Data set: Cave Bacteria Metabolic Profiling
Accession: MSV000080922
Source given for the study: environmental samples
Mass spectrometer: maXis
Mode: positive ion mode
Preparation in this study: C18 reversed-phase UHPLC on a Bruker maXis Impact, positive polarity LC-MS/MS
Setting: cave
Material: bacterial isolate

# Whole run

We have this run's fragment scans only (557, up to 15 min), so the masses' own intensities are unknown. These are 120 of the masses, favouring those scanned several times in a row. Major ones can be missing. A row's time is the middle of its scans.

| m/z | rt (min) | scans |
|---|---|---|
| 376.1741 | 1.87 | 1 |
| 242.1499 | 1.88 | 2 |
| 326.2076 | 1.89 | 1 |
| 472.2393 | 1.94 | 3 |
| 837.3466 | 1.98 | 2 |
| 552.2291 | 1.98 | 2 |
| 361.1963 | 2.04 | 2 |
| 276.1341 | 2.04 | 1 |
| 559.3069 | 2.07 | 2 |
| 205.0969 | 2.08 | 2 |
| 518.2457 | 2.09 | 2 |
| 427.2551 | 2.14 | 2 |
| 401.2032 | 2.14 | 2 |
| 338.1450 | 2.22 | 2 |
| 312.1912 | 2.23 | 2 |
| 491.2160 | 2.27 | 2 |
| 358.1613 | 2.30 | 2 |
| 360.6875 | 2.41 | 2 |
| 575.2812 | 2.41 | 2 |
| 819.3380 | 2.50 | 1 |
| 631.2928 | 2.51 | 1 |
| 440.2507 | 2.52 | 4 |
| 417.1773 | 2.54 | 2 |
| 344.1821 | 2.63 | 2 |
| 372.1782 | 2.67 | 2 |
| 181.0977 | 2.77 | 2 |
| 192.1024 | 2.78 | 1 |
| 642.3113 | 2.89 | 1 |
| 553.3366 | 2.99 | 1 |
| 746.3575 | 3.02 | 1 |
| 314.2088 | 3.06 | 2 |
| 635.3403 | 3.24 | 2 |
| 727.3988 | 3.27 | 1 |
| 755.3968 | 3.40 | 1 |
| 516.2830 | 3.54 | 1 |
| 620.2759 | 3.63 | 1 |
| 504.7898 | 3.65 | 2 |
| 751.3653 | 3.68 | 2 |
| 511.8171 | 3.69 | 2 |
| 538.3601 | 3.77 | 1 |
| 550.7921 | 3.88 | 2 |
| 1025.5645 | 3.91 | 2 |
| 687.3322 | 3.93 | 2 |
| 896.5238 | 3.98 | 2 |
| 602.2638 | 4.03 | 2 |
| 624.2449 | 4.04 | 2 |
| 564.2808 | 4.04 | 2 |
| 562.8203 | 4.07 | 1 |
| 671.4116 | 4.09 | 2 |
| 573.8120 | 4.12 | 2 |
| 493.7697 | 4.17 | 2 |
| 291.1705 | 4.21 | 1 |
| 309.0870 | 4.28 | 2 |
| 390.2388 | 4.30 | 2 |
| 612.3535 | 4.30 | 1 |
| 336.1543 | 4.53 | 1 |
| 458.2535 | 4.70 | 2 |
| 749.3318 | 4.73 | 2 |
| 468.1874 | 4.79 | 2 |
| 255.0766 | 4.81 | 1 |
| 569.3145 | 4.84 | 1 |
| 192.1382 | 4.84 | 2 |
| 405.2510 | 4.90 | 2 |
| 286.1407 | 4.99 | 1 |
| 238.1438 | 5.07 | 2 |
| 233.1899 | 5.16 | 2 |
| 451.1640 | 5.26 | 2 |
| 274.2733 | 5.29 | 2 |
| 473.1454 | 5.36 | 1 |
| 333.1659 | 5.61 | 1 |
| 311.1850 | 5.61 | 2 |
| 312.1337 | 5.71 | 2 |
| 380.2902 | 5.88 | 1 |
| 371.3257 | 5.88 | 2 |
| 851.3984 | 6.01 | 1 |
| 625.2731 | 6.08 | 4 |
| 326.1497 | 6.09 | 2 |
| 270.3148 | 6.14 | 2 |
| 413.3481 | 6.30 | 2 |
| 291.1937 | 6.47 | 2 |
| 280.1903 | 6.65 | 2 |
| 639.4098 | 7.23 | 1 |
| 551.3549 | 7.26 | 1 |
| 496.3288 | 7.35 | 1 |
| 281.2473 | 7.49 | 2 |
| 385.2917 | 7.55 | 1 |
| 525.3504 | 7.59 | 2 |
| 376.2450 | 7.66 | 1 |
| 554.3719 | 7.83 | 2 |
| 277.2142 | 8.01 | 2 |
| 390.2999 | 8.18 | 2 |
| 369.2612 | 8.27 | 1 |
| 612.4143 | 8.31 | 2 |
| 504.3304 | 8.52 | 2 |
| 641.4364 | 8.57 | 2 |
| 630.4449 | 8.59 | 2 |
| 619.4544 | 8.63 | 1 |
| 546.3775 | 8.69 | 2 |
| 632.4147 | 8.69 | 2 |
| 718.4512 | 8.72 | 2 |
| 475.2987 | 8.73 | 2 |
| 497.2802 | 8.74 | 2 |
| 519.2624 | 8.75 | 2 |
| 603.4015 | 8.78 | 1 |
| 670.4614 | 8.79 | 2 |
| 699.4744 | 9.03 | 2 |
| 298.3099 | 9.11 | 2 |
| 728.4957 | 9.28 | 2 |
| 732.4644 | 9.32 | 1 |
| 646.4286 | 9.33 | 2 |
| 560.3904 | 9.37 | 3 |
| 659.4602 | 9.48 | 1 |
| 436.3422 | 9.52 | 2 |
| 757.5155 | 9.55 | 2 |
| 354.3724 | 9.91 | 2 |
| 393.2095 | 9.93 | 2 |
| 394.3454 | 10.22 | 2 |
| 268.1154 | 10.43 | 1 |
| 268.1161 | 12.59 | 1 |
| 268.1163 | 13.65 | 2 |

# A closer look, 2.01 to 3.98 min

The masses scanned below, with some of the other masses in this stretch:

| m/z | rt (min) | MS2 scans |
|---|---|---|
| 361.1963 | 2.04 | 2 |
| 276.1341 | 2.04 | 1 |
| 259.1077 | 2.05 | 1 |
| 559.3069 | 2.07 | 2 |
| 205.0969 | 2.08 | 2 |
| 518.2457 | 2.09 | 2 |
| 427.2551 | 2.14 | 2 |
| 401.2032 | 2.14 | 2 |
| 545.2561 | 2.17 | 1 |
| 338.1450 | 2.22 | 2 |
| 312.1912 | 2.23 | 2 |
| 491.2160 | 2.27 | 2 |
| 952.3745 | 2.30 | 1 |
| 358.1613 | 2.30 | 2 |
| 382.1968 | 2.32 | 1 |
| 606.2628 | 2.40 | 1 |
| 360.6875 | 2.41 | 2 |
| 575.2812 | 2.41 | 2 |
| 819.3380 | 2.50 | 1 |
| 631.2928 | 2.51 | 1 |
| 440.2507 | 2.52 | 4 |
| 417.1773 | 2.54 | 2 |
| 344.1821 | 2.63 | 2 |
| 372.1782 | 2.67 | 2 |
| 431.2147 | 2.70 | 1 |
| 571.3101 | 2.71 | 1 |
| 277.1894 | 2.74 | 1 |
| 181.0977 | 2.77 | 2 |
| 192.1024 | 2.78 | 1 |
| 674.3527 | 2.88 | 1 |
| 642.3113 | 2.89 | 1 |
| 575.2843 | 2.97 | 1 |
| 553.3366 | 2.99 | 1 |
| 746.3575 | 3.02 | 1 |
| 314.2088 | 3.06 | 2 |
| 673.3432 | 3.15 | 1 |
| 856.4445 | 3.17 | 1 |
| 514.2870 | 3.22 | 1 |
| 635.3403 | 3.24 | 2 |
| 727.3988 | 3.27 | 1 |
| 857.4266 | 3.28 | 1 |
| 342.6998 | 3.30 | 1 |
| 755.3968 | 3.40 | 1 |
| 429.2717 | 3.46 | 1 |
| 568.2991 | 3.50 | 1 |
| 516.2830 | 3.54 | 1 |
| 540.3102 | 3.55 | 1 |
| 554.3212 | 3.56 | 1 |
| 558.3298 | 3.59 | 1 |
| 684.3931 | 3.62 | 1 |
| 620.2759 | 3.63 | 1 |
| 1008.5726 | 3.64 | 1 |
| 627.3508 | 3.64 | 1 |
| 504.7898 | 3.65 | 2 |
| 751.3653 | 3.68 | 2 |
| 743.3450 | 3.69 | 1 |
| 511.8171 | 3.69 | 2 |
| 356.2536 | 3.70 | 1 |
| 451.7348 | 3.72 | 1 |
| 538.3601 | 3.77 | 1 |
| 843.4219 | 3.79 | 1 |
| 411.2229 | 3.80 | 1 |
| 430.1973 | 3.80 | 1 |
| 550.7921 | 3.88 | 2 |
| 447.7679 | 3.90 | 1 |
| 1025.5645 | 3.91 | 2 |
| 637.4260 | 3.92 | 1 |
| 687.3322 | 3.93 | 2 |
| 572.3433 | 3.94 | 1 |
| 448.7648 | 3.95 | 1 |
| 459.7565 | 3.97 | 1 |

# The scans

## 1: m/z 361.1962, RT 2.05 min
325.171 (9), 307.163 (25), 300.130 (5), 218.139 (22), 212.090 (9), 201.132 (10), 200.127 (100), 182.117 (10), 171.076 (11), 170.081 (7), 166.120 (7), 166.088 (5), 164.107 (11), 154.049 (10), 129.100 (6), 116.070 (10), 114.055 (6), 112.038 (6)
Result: Losses from the precursor: 3 H2O to 307.163. Low-mass fragments fit 116.070 C5H10NO2+. No formula scored well. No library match.

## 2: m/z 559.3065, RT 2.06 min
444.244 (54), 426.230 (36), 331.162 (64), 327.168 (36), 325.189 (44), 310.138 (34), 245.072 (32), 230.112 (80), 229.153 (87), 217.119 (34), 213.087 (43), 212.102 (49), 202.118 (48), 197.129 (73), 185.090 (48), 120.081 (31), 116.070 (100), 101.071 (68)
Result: Low-mass fragments fit 116.070 C5H10NO2+, 101.071 C4H9N2O+. No formula scored well. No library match.

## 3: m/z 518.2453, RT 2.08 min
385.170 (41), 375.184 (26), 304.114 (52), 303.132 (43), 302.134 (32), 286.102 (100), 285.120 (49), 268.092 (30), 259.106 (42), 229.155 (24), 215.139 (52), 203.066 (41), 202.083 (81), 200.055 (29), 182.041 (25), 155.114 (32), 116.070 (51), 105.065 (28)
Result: Low-mass fragments fit 116.070 C5H10NO2+. No formula scored well. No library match.

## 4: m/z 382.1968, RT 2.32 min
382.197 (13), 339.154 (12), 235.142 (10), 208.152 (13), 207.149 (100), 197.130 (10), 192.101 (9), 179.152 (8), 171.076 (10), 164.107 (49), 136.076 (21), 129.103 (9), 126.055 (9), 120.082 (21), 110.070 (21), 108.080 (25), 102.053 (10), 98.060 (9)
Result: Best ion formula, uncertain: C18H28N3O6+.
Peak formulas, by exact mass: 382.197 = C18H28N3O6+ precursor; 339.154 = C16H23N2O6+ (C2H5N lost); 235.142 = C13H19N2O2+ (C5H9NO4 lost); 207.149 = C12H19N2O+ (C6H9NO5 lost); 197.130 = C10H17N2O2+ (C8H11NO4 lost); 192.101 = C11H14NO2+ (C7H14N2O4 lost); 179.152 = C11H19N2+; 171.076 = C7H11N2O3+; 164.107 = C10H14NO+; 136.076 = C8H10NO+; 129.103 = C6H13N2O+; 126.055 = C6H8NO2+; 120.082 = C8H10N+; 110.070 = C5H8N3+; 108.080 = C7H10N+; 102.053 = C4H8NO2+; 98.060 = C5H8NO+

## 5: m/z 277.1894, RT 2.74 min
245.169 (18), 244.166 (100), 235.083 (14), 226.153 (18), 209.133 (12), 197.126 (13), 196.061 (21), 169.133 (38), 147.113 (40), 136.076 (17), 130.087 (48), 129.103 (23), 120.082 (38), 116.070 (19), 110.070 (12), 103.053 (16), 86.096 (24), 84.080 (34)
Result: Low-mass fragments fit 116.070 C5H10NO2+, 86.096 C5H12N+, 84.080 C5H10N+. No formula scored well. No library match.

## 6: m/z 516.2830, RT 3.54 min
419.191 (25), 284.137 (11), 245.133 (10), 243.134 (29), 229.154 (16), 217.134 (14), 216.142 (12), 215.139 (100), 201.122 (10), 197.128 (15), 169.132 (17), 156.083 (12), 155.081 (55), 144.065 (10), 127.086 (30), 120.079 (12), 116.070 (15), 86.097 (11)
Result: Ion C26H38N5O6+, likely [M+H]+ of C26H37N5O6; structure open. A better scan would help confirm this.
Peak formulas, by exact mass: 419.191 = C20H27N4O6+ (C6H11N lost); 245.133 = C19H17+; 243.134 = C11H19N2O4+; 229.154 = C11H21N2O3+; 217.134 = C13H17N2O+; 215.139 = C10H19N2O3+; 197.128 = C10H17N2O2+; 155.081 = C7H11N2O2+; 144.065 = C6H10NO3+; 127.086 = C6H11N2O+; 120.079 = C8H10N+; 116.070 = C5H10NO2+; 86.097 = C5H12N+
Candidates for C26H37N5O6 [M+H]+, with the chance of each: 0.16 CC(C)C(NC(=O)C1CCCN1C(=O)C(Cc1ccccc1)NC(=O)C1CCCN1C(=O)CN)C(=O)O (in silico); 0.84 something else

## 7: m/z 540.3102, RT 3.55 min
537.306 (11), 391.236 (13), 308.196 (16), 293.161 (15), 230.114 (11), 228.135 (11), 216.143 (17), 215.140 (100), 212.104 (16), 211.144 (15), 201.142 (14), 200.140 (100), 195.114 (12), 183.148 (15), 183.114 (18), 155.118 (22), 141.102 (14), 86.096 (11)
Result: Low-mass fragments fit 86.096 C5H12N+. No formula scored well. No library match.

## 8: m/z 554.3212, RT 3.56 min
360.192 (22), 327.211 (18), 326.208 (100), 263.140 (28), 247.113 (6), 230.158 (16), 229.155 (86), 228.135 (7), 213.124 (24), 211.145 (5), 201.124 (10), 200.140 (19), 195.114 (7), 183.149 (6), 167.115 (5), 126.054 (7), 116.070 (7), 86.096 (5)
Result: Best ion formula, uncertain: C26H44N5O8+.
Peak formulas, by exact mass: 263.140 = C14H19N2O3+; 247.113 = C18H15O+; 229.155 = C11H21N2O3+; 228.135 = C10H18N3O3+; 213.124 = C10H17N2O3+; 211.145 = C11H19N2O2+; 201.124 = C9H17N2O3+; 200.140 = C9H18N3O2+; 195.114 = C10H15N2O2+; 183.149 = C10H19N2O+; 167.115 = C4H15N4O3+; 116.070 = C5H10NO2+; 86.096 = C5H12N+

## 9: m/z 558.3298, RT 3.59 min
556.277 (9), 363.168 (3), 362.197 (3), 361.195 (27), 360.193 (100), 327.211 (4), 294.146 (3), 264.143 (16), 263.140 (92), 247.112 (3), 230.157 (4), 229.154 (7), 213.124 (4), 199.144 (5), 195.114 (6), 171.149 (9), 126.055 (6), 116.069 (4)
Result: [M+H]+ of C29H43N5O6; probably CC(C)C(N)C(=O)NC(C(=O)N1CCCC1C(=O)N1CCCC1C(=O)NC(Cc1ccccc1)C(=O)O)C(C)C or a near isomer. Likely class: Polypeptides.
Peak formulas, by exact mass: 360.193 = C19H26N3O4+ (C10H18N2O2 lost); 263.140 = C14H19N2O3+; 230.157 = C15H20NO+; 229.154 = C11H21N2O3+; 199.144 = C10H19N2O2+; 195.114 = C10H15N2O2+; 171.149 = C9H19N2O+; 126.055 = C6H8NO2+

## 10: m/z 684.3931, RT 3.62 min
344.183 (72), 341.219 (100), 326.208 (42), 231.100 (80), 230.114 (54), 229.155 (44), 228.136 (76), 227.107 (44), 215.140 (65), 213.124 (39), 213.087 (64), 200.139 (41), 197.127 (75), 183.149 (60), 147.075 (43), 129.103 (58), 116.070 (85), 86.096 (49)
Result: Low-mass fragments fit 116.070 C5H10NO2+, 86.096 C5H12N+. No formula scored well. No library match.

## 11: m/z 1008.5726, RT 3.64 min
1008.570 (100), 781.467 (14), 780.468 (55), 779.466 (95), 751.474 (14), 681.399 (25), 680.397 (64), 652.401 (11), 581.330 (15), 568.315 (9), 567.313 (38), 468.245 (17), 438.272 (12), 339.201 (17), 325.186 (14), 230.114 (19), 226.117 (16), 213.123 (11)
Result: Tentatively CCC(C)C(NC(=O)C(CCC(=O)O)NC(=O)C(CC(C)C)NC(=O)C(CCC(N)=O)NC(=O)C1CCCN1C(=O)C(N)C(C)C)C(=O)NC(C(=O)N1CCCC1C(=O)NC(CC(N)=O)C(=O)O)C(C)C or a related isomer (C46H77N11O14, [M+H]+).

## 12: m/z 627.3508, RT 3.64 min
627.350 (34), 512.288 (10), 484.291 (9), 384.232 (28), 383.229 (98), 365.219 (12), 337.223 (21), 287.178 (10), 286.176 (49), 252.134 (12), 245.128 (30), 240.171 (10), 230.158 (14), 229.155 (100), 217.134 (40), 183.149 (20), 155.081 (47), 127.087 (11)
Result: Tentatively Isoleucine, L-prolyl-phenylalanyl-prolylglycyl-prolyl-, CCC(C)C(NC(=O)C1CCCN1C(=O)CNC(=O)C1CCCN1C(=O)C(Cc1ccccc1)NC(=O)C1CCCN1)C(=O)O or a related isomer (C32H46N6O7, [M+H]+). Likely class: Polypeptides.
Peak formulas, by exact mass: 627.350 = C32H47N6O7+ precursor; 512.288 = C27H38N5O5+ (C5H9NO2 lost); 286.176 = C13H24N3O4+; 252.134 = C12H18N3O3+; 245.128 = C14H17N2O2+; 240.171 = C12H22N3O2+; 229.155 = C11H21N2O3+; 217.134 = C13H17N2O+; 183.149 = C10H19N2O+; 155.081 = C7H11N2O2+; 127.087 = C6H11N2O+

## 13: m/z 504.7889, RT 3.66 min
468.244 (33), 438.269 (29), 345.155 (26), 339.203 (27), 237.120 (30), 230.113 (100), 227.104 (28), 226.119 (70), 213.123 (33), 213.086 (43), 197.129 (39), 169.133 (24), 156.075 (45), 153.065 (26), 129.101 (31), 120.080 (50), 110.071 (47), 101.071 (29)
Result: Low-mass fragments fit 101.071 C4H9N2O+. No formula scored well. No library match.

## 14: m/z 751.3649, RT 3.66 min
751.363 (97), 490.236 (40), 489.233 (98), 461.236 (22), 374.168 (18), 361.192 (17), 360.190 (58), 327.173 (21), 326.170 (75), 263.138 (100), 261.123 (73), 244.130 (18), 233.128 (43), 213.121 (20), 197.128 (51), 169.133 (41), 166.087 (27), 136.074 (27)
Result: [M+H]+ of C38H50N6O10; probably CC(C)C(NC(=O)C1CCCN1C(=O)C(N)Cc1ccc(O)cc1)C(=O)NC(CCC(=O)O)C(=O)N1CCCC1C(=O)NC(Cc1ccccc1)C(=O)O or a near isomer. Likely class: Carboxylic acids and derivatives.
Peak formulas, by exact mass: 751.363 = C38H51N6O10+ precursor; 261.123 = C14H17N2O3+; 244.130 = C10H18N3O4+; 233.128 = C13H17N2O2+; 197.128 = C10H17N2O2+; 169.133 = C9H17N2O+; 166.087 = C9H12NO2+

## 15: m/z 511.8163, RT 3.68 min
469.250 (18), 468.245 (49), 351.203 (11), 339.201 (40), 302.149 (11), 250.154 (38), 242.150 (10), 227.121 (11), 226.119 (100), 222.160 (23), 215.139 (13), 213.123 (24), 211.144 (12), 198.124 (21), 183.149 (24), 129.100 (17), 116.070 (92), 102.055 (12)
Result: Low-mass fragments fit 116.070 C5H10NO2+, 102.055 C4H8NO2+. No formula scored well. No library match.

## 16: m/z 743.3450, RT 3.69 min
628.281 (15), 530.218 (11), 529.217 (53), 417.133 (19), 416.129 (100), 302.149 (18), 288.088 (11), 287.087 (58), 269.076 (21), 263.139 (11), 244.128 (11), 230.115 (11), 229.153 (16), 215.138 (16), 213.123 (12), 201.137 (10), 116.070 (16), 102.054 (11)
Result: Low-mass fragments fit 116.070 C5H10NO2+, 102.054 C4H8NO2+. No formula scored well. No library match.

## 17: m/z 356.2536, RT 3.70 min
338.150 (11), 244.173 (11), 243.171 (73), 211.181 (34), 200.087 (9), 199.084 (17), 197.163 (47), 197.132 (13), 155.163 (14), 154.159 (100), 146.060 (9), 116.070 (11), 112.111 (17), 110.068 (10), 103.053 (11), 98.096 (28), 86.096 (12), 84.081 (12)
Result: Ion C18H34N3O4+, likely [M+H]+ of C18H33N3O4; structure open. Likely class: Carboxylic acids and derivatives. A better scan would help confirm this.
Peak formulas, by exact mass: 243.171 = C12H23N2O3+ (C6H11NO lost); 211.181 = C12H23N2O+ (C6H11NO3 lost); 197.163 = C11H21N2O+ (C7H13NO3 lost); 197.132 = C15H17+; 154.159 = C10H20N+; 146.060 = C9H8NO+; 116.070 = C5H10NO2+; 112.111 = C7H14N+; 103.053 = C8H7+; 98.096 = C6H12N+; 86.096 = C5H12N+; 84.081 = C5H10N+

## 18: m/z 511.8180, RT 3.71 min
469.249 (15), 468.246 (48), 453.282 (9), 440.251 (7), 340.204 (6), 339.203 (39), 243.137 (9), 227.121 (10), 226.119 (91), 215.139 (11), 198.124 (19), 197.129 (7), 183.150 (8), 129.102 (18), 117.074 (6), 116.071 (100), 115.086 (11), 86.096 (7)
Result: Low-mass fragments fit 116.071 C5H10NO2+, 115.086 C5H11N2O+, 86.096 C5H12N+. No formula scored well. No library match.

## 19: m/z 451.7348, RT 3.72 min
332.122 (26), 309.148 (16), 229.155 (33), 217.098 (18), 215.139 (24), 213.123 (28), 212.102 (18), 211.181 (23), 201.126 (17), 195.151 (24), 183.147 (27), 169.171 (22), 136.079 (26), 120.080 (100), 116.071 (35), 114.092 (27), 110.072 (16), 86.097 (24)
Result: Low-mass fragments fit 169.171 C10H21N2+, 116.071 C5H10NO2+, 86.097 C5H12N+. No formula scored well. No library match.

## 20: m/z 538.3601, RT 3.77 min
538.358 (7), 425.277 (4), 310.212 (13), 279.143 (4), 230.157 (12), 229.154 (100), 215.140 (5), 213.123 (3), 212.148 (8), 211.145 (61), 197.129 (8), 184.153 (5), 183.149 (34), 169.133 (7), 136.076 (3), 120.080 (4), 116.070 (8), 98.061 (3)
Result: Ion C27H48N5O6+, likely [M+H]+ of C27H47N5O6; structure open. A better scan would help confirm this.
Peak formulas, by exact mass: 538.358 = C27H48N5O6+ precursor; 229.154 = C11H21N2O3+; 215.140 = C10H19N2O3+; 211.145 = C11H19N2O2+; 197.129 = C10H17N2O2+; 183.149 = C10H19N2O+; 169.133 = C9H17N2O+; 116.070 = C5H10NO2+

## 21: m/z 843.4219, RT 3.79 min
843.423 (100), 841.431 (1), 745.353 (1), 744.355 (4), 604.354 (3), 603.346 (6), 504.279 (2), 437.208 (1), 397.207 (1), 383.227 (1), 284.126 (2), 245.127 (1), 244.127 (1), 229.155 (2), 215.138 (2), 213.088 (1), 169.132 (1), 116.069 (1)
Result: Ion C38H60N8NaO12+, likely [M+Na]+ of C38H60N8O12; structure open. Another ion of the same compound would help confirm this.

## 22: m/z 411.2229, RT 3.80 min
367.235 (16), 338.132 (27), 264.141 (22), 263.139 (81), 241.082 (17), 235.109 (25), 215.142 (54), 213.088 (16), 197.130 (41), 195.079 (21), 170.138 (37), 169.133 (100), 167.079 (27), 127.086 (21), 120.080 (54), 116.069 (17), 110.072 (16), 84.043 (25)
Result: Losses from the precursor: CO2 to 367.235. Low-mass fragments fit 116.069 C5H10NO2+. No formula scored well. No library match.

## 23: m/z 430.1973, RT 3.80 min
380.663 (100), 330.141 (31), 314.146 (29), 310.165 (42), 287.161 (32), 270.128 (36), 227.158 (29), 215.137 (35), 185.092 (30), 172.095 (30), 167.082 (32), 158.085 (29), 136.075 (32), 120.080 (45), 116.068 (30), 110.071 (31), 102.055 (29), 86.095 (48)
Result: Low-mass fragments fit 102.055 C4H8NO2+, 86.095 C5H12N+. No formula scored well. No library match.

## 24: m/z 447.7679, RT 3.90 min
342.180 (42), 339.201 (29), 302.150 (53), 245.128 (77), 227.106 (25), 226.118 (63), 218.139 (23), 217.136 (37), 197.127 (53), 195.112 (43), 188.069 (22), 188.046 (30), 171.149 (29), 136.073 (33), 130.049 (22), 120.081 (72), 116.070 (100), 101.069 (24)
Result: Low-mass fragments fit 116.070 C5H10NO2+, 101.069 C4H9N2O+. No formula scored well. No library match.

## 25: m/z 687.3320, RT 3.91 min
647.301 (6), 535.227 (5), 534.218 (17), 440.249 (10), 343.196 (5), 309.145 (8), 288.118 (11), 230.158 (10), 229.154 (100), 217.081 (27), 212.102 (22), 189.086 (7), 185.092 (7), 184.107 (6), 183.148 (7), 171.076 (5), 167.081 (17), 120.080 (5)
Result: No formula scored well. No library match.

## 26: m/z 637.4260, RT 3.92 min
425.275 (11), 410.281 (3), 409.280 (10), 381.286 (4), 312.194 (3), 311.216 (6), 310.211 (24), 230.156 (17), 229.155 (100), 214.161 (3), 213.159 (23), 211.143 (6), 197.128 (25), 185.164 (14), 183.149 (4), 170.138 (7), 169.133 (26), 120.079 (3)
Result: Ion C32H57N6O7+, likely [M+H]+ of C32H56N6O7; structure open.
Peak formulas, by exact mass: 229.155 = C11H21N2O3+; 213.159 = C11H21N2O2+; 211.143 = C11H19N2O2+; 197.128 = C10H17N2O2+; 183.149 = C10H19N2O+; 169.133 = C9H17N2O+

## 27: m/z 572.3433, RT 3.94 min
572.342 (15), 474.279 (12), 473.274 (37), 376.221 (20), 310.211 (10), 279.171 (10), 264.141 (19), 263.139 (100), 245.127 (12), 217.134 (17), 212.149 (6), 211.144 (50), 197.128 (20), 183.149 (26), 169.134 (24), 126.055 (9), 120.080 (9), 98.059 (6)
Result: Tentatively CC(C)CC(NC(=O)C(Cc1ccccc1)NC(=O)C1CCCN1C(=O)C1CCCN1C(=O)C(N)C(C)C)C(=O)O or a related isomer (C30H45N5O6, [M+H]+).
Peak formulas, by exact mass: 572.342 = C30H46N5O6+ precursor; 473.274 = C25H37N4O5+ (C5H9NO lost); 279.171 = C15H23N2O3+; 263.139 = C14H19N2O3+; 217.134 = C13H17N2O+; 211.144 = C11H19N2O2+; 197.128 = C10H17N2O2+; 183.149 = C10H19N2O+; 169.134 = C9H17N2O+; 126.055 = C6H8NO2+; 120.080 = C8H10N+; 98.059 = C5H8NO+

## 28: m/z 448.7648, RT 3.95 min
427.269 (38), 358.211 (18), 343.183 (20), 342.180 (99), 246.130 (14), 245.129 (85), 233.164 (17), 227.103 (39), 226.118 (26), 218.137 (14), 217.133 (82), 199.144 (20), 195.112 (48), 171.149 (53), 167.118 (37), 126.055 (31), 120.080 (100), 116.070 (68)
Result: Low-mass fragments fit 116.070 C5H10NO2+. No formula scored well. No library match.

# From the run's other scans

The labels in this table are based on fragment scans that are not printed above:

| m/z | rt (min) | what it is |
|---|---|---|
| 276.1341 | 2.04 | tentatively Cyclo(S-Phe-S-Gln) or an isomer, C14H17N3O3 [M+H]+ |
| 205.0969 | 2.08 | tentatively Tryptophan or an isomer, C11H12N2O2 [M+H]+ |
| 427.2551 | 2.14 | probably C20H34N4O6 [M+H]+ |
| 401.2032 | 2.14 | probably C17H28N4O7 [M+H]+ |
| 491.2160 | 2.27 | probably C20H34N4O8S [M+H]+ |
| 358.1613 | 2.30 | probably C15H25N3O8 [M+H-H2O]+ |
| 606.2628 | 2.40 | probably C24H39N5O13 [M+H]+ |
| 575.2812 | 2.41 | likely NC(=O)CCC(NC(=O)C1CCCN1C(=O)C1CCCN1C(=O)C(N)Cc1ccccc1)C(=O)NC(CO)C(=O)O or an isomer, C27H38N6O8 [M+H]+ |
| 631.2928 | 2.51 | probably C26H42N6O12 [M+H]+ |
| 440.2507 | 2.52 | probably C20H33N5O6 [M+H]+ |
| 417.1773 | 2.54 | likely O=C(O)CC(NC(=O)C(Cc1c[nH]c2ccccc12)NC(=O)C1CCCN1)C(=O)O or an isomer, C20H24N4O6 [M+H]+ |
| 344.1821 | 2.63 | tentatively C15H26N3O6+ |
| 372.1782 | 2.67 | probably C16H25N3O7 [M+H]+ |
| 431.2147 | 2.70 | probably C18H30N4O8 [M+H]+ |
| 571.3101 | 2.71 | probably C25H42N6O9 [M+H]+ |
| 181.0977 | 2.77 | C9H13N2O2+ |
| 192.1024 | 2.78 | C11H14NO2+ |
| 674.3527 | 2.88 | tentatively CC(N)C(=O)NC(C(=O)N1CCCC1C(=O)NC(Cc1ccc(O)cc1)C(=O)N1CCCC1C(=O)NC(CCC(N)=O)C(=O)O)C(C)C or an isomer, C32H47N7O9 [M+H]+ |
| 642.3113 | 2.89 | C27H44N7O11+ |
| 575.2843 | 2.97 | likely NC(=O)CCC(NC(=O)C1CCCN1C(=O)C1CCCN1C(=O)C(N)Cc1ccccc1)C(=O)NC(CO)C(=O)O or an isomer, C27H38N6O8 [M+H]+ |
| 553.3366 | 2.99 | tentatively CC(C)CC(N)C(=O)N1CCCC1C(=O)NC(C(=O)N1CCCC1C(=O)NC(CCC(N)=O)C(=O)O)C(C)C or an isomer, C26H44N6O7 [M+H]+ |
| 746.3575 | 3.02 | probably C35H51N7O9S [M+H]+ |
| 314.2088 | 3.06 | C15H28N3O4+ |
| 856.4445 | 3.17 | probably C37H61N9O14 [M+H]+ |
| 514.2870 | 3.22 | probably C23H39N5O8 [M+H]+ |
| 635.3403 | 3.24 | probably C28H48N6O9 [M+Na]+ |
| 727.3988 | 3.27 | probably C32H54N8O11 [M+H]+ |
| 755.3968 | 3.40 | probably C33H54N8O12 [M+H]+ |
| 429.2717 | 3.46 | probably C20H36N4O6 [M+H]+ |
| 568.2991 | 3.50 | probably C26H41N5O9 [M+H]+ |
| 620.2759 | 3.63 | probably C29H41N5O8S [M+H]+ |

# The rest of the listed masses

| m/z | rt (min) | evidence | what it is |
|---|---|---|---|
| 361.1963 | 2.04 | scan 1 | unassigned |
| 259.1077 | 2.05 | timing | probably [M+H-NH3]+ of the molecule that gives 276.1341 (tentatively Cyclo(S-Phe-S-Gln) or an isomer) |
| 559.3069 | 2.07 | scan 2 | unassigned |
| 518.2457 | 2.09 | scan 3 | unassigned |
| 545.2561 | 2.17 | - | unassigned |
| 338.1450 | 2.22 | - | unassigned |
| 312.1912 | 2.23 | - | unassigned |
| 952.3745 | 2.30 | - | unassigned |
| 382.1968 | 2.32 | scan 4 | tentatively C18H28N3O6+ |
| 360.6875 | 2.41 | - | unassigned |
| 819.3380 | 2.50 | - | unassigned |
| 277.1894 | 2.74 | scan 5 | unassigned |
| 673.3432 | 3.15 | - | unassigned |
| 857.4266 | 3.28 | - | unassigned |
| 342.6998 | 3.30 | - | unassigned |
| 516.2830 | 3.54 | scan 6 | probably C26H37N5O6 [M+H]+ |
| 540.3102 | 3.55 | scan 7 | unassigned |
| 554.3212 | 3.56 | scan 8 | tentatively C26H44N5O8+ |
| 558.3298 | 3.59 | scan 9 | likely CC(C)C(N)C(=O)NC(C(=O)N1CCCC1C(=O)N1CCCC1C(=O)NC(Cc1ccccc1)C(=O)O)C(C)C or an isomer, C29H43N5O6 [M+H]+ |
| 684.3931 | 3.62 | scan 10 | unassigned |
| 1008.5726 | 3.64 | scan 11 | tentatively CCC(C)C(NC(=O)C(CCC(=O)O)NC(=O)C(CC(C)C)NC(=O)C(CCC(N)=O)NC(=O)C1CCCN1C(=O)C(N)C(C)C)C(=O)NC(C(=O)N1CCCC1C(=O)NC(CC(N)=O)C(=O)O)C(C)C or an isomer, C46H77N11O14 [M+H]+ |
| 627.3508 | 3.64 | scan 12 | tentatively Isoleucine, L-prolyl-phenylalanyl-prolylglycyl-prolyl- or an isomer, C32H46N6O7 [M+H]+ |
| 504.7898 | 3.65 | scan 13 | unassigned |
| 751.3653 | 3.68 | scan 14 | likely CC(C)C(NC(=O)C1CCCN1C(=O)C(N)Cc1ccc(O)cc1)C(=O)NC(CCC(=O)O)C(=O)N1CCCC1C(=O)NC(Cc1ccccc1)C(=O)O or an isomer, C38H50N6O10 [M+H]+ |
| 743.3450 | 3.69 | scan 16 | unassigned |
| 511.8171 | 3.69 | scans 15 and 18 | unassigned |
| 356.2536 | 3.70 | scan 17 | probably C18H33N3O4 [M+H]+ |
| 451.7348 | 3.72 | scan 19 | unassigned |
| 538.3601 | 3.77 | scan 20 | probably C27H47N5O6 [M+H]+ |
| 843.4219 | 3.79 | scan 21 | probably C38H60N8O12 [M+Na]+ |
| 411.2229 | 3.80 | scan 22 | unassigned |
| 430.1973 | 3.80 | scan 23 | unassigned |
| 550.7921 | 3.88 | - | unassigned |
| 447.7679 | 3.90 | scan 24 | unassigned |
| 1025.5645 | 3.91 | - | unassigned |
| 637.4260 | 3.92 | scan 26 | probably C32H56N6O7 [M+H]+ |
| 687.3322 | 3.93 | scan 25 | unassigned |
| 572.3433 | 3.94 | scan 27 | tentatively CC(C)CC(NC(=O)C(Cc1ccccc1)NC(=O)C1CCCN1C(=O)C1CCCN1C(=O)C(N)C(C)C)C(=O)O or an isomer, C30H45N5O6 [M+H]+ |
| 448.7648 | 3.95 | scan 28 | unassigned |
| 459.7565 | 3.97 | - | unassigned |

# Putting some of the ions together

- At 2.04 min, 2 masses probably come from one molecule, tentatively Cyclo(S-Phe-S-Gln) or an isomer (C14H17N3O3): 276.1341 [M+H]+ and 259.1077 [M+H-NH3]+.